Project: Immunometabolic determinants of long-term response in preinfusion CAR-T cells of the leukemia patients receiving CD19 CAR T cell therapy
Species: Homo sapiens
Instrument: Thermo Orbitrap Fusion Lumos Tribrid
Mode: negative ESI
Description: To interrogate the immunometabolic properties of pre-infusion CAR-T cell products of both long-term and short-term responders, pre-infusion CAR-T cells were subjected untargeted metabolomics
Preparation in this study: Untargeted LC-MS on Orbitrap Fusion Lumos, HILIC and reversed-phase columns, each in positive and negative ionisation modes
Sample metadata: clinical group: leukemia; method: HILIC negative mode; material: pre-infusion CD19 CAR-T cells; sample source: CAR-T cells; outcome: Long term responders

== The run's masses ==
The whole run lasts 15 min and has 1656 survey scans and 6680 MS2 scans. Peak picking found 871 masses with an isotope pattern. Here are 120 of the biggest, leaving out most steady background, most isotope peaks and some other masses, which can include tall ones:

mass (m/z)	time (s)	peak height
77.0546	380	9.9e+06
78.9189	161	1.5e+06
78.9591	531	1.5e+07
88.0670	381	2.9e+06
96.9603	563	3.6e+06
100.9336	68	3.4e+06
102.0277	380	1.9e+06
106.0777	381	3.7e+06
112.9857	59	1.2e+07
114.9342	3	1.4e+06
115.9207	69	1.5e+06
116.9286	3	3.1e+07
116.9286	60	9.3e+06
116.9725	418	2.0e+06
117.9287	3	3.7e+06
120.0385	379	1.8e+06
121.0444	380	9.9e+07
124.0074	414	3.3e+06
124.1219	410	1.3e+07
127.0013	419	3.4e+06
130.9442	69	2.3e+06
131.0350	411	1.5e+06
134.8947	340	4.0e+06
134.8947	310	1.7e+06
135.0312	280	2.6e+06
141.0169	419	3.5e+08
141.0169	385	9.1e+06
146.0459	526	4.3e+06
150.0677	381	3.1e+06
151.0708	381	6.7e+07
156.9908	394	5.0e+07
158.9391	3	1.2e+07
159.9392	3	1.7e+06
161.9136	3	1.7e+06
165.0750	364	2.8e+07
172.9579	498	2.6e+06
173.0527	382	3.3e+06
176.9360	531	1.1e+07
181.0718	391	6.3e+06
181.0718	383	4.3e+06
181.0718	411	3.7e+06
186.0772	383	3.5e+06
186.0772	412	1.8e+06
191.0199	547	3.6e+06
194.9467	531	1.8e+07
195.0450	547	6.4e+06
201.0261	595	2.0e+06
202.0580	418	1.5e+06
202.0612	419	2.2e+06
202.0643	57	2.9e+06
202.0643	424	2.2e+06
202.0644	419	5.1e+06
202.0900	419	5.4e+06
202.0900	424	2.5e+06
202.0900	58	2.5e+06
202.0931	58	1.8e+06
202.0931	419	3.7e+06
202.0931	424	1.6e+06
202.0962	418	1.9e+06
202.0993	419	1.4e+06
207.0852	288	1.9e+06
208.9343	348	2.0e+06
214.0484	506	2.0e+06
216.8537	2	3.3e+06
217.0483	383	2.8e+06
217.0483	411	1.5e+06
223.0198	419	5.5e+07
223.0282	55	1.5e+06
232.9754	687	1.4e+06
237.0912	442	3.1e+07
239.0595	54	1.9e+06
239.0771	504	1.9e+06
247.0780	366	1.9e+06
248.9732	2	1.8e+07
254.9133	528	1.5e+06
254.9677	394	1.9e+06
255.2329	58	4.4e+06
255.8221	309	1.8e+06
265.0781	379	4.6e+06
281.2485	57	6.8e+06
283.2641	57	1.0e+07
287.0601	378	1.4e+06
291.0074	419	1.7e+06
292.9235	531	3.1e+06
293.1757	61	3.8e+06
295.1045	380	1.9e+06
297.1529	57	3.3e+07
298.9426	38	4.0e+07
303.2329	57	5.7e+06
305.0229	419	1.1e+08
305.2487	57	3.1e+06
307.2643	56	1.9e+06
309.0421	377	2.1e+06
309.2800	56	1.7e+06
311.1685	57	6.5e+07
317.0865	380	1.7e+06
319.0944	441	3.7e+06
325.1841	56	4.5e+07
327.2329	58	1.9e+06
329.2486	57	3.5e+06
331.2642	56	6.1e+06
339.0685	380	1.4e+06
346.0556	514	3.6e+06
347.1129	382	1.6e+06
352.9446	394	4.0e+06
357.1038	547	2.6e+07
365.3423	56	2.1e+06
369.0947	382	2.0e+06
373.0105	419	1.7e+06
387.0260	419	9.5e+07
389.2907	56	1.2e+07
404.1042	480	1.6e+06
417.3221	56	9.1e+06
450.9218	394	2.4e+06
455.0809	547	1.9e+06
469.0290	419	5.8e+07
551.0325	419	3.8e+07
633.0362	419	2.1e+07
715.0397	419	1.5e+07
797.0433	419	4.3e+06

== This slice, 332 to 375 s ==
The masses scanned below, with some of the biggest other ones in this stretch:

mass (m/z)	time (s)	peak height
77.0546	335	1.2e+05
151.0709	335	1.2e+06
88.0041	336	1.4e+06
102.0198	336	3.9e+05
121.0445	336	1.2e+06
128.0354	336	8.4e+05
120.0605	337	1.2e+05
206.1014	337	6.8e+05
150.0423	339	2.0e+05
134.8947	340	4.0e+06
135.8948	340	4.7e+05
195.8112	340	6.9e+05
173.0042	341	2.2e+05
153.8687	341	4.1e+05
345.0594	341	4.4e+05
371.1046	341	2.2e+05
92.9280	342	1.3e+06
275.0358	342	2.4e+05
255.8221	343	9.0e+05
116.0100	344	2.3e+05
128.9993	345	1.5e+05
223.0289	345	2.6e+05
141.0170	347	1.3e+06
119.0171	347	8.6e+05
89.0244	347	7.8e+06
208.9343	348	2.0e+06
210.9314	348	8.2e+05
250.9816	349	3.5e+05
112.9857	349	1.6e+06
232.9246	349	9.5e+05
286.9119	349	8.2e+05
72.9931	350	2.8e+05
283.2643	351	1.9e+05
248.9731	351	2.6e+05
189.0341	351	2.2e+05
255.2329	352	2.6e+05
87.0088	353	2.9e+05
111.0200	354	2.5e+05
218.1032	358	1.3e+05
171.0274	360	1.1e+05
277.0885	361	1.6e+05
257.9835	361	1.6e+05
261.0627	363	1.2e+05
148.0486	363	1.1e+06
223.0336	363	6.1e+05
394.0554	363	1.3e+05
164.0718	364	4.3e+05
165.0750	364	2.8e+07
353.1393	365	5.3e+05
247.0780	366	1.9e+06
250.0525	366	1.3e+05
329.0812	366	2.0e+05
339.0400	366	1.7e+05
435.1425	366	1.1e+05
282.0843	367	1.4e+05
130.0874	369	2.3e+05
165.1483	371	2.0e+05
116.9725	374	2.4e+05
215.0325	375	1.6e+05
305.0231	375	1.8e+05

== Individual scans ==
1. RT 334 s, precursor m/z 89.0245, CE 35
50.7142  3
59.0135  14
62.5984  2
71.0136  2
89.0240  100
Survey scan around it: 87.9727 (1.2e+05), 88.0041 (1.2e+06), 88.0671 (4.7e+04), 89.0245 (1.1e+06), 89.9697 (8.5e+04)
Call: Ion C3H5O3-, likely [M-H]- of C3H6O3; structure open.
Peaks: 59.0135 C2H3O2- (loss of CH2O); 71.0136 C3H3O2- (loss of H2O); 89.0240 C3H5O3- precursor
Structure candidates for C3H6O3 [M-H]-, most likely first: Glyceraldehyde, O=CC(O)CO (18%); 3-hydroxypropionic acid, O=C(O)CCO (16%); Lactic acid, CC(O)C(=O)O (5%); something else (61%)

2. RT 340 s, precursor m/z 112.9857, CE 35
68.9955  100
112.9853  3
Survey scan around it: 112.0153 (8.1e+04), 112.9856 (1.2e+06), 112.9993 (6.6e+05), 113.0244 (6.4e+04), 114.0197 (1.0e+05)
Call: Likely Trifluoroacetic acid, O=C(O)C(F)(F)F (C2HF3O2, [M-H]-). Class: Carboxylic acids and derivatives. A better scan would help confirm this.
Peaks: 68.9955 CF3- (loss of CO2); 112.9853 C2F3O2- precursor
Structure candidates for C2HF3O2 [M-H]-, most likely first: Trifluoroacetic acid, O=C(O)C(F)(F)F (77%); something else (23%)

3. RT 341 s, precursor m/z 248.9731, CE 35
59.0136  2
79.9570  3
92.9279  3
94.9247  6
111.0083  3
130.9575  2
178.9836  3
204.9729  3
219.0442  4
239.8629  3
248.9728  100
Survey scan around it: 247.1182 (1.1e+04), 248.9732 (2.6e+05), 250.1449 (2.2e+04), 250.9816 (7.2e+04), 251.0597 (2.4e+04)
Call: Likely inorganic or metal-containing ion.

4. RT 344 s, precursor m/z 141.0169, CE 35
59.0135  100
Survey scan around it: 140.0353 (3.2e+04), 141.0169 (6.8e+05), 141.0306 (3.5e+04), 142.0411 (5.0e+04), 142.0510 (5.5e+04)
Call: Ion C4H6NaO4-, likely [M+Na-2H]- of C4H8O4; structure open. Another ion of the same compound would help confirm this.
Peaks: 59.0135 C2H3O2- (loss of C2H3NaO2)

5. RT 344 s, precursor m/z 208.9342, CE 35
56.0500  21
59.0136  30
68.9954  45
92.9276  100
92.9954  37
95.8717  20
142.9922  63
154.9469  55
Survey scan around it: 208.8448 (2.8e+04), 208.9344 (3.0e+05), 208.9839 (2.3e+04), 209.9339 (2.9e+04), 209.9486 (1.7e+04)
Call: Not annotated.

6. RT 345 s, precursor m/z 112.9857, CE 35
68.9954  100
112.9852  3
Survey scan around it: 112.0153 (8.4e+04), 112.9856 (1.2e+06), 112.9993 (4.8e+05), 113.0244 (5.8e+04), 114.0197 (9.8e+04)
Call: Likely Trifluoroacetic acid, O=C(O)C(F)(F)F (C2HF3O2, [M-H]-). A better scan would help confirm this.
Peaks: 68.9954 CF3- (loss of CO2); 112.9852 C2F3O2- precursor
Structure candidates for C2HF3O2 [M-H]-, most likely first: Trifluoroacetic acid, O=C(O)C(F)(F)F (77%); something else (23%)

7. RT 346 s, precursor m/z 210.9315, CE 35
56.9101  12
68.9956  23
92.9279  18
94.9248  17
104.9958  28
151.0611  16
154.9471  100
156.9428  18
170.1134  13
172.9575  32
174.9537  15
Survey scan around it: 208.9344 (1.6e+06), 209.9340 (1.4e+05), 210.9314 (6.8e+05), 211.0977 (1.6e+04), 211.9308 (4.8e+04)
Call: Likely inorganic or metal-containing ion.

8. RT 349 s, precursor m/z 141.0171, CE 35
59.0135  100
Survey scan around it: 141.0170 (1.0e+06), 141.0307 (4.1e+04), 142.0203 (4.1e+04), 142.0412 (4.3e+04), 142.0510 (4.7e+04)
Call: Ion C4H6NaO4-, likely [M+Na-2H]- of C4H8O4; structure open. Another ion of the same compound would help confirm this.
Peaks: 59.0135 C2H3O2- (loss of C2H3NaO2)

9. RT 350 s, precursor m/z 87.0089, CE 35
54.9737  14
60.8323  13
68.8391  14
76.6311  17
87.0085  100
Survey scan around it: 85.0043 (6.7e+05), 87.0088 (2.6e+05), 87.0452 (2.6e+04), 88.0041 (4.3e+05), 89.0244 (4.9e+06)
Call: Ion formula probably C3H3O3-. A better scan would help confirm this.

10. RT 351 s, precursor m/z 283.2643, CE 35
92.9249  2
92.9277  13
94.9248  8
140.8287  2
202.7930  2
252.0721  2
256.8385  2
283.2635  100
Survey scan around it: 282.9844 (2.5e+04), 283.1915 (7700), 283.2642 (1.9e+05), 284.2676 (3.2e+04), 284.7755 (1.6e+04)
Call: Ion formula probably C18H35O2-. A better scan would help confirm this.

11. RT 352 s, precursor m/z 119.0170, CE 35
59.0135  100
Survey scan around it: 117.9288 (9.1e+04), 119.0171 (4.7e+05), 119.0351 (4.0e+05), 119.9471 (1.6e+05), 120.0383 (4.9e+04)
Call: Ion C4H7O2S-, likely [M-H]- of C4H8O2S; structure open. A better scan would help confirm this. The spectrum may be mixed.
Peaks: 59.0135 C2H3O2- (loss of C2H4S)
Structure candidates for C4H8O2S [M-H]-, most likely first: 3-(Methylthio)propionic acid, CSCCC(=O)O (25%); 2-sulfanylethyl acetate, CC(=O)OCCS (3%); something else (72%)

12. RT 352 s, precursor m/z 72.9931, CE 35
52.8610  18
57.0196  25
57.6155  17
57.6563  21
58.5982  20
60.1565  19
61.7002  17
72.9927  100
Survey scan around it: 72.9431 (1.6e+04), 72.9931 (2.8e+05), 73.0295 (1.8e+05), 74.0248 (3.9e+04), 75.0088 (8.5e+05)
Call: Ion formula C2HO3-; adduct and structure open. A better scan would help confirm this.

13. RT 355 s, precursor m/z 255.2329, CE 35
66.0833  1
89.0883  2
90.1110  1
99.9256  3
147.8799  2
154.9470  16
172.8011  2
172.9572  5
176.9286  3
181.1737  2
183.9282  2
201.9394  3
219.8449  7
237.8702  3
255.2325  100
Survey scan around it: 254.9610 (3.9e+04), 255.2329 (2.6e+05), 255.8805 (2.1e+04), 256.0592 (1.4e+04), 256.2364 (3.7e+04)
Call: Ion formula C16H31O2-; adduct and structure open.

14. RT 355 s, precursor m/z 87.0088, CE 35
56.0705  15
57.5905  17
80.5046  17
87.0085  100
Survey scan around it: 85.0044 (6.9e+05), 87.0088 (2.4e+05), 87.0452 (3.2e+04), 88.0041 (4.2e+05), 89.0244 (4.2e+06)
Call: Ion formula C3H3O3-; adduct and structure open. A better scan would help confirm this.

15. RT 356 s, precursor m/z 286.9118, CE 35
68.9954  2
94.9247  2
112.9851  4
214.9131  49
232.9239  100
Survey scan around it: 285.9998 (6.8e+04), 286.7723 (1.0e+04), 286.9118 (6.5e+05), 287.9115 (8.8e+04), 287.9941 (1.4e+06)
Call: Likely inorganic or metal-containing ion.

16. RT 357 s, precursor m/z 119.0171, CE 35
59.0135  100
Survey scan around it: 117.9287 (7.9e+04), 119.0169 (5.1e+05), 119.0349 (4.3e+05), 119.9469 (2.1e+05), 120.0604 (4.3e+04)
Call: Ion C4H7O2S-, likely [M-H]- of C4H8O2S; structure open. A better scan would help confirm this. The spectrum may be mixed.
Peaks: 59.0135 C2H3O2- (loss of C2H4S)
Structure candidates for C4H8O2S [M-H]-, most likely first: 3-(Methylthio)propionic acid, CSCCC(=O)O (25%); 2-sulfanylethyl acetate, CC(=O)OCCS (3%); something else (72%)

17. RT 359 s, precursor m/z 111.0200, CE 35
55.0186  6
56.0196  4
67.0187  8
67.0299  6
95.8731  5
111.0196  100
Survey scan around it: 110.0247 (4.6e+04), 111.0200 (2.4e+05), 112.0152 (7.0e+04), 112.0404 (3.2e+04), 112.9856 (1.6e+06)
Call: Ion formula C4H3N2O2-; adduct and structure open.

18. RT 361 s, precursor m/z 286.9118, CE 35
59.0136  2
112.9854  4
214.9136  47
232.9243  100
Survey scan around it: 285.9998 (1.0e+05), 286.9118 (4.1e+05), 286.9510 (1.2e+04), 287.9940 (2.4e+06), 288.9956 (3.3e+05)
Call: Likely inorganic or metal-containing ion.

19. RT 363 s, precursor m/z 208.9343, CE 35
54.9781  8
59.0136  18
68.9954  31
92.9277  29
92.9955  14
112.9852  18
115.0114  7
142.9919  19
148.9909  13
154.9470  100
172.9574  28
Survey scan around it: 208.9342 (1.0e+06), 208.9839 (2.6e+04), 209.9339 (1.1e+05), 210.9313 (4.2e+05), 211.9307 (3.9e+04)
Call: Mass differences fit HCl to 172.9574.

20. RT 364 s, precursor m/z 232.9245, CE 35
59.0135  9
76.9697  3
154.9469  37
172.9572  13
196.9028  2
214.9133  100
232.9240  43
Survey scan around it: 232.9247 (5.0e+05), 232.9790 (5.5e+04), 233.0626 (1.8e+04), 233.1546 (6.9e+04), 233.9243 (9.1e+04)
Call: Likely inorganic or metal-containing ion.

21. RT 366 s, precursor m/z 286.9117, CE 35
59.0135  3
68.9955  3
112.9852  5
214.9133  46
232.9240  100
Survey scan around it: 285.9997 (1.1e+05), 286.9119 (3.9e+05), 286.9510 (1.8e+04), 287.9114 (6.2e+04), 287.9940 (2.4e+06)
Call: Likely inorganic or metal-containing ion.

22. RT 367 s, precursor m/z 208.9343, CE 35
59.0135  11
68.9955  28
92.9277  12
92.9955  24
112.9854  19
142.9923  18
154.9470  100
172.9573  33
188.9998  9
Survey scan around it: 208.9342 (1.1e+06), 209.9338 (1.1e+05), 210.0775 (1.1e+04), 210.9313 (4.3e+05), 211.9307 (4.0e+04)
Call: Mass differences fit HCl to 172.9573.

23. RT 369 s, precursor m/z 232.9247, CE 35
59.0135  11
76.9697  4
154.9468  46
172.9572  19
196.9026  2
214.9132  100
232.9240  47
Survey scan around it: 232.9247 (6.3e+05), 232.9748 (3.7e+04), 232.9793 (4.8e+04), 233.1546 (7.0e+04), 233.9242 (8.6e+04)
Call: Likely inorganic or metal-containing ion.

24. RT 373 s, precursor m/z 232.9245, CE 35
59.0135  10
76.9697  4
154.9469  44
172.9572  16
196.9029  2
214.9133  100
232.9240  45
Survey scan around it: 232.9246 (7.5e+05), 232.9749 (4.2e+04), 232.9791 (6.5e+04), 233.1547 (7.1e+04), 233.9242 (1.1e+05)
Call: Likely inorganic or metal-containing ion.

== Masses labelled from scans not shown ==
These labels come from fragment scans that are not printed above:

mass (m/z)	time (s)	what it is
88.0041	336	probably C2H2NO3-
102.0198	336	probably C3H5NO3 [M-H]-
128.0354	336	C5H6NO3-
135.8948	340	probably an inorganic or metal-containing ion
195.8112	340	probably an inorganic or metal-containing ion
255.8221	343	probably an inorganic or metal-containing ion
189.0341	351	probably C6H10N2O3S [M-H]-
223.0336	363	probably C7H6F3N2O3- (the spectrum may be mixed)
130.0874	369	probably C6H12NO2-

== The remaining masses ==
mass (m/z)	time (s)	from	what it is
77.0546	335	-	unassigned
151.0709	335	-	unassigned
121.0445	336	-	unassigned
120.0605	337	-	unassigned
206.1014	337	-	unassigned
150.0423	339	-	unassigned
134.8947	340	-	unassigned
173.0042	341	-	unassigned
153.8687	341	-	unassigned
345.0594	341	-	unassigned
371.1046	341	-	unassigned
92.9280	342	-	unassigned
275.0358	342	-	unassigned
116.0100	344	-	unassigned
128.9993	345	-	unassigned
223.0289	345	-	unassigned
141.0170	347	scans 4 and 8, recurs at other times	probably C4H8O4 [M+Na-2H]- (perhaps background, or a peak's tail)
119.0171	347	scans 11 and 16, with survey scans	probably an isotope peak of 117.0194, and not the ion that its scan alone suggests
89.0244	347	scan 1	probably C3H6O3 [M-H]-
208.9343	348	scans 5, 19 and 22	unassigned
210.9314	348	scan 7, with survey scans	probably an isotope peak of 208.9343
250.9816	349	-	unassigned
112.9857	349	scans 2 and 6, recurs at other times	likely Trifluoroacetic acid, C2HF3O2 [M-H]-, usually a lab contaminant (perhaps background, or a peak's tail)
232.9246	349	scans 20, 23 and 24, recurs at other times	probably an inorganic or metal-containing ion (perhaps background, or a peak's tail)
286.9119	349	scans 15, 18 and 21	probably an inorganic or metal-containing ion
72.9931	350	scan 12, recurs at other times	probably C2HO3- (perhaps background, or a peak's tail)
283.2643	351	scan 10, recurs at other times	tentatively C18H35O2- (perhaps background, or a peak's tail)
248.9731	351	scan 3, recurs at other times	probably an inorganic or metal-containing ion (perhaps background, or a peak's tail)
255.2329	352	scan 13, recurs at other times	probably C16H31O2- (perhaps background, or a peak's tail)
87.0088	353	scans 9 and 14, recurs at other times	tentatively C3H3O3- (perhaps background, or a peak's tail)
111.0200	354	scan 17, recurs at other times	probably C4H3N2O2- (perhaps background, or a peak's tail)
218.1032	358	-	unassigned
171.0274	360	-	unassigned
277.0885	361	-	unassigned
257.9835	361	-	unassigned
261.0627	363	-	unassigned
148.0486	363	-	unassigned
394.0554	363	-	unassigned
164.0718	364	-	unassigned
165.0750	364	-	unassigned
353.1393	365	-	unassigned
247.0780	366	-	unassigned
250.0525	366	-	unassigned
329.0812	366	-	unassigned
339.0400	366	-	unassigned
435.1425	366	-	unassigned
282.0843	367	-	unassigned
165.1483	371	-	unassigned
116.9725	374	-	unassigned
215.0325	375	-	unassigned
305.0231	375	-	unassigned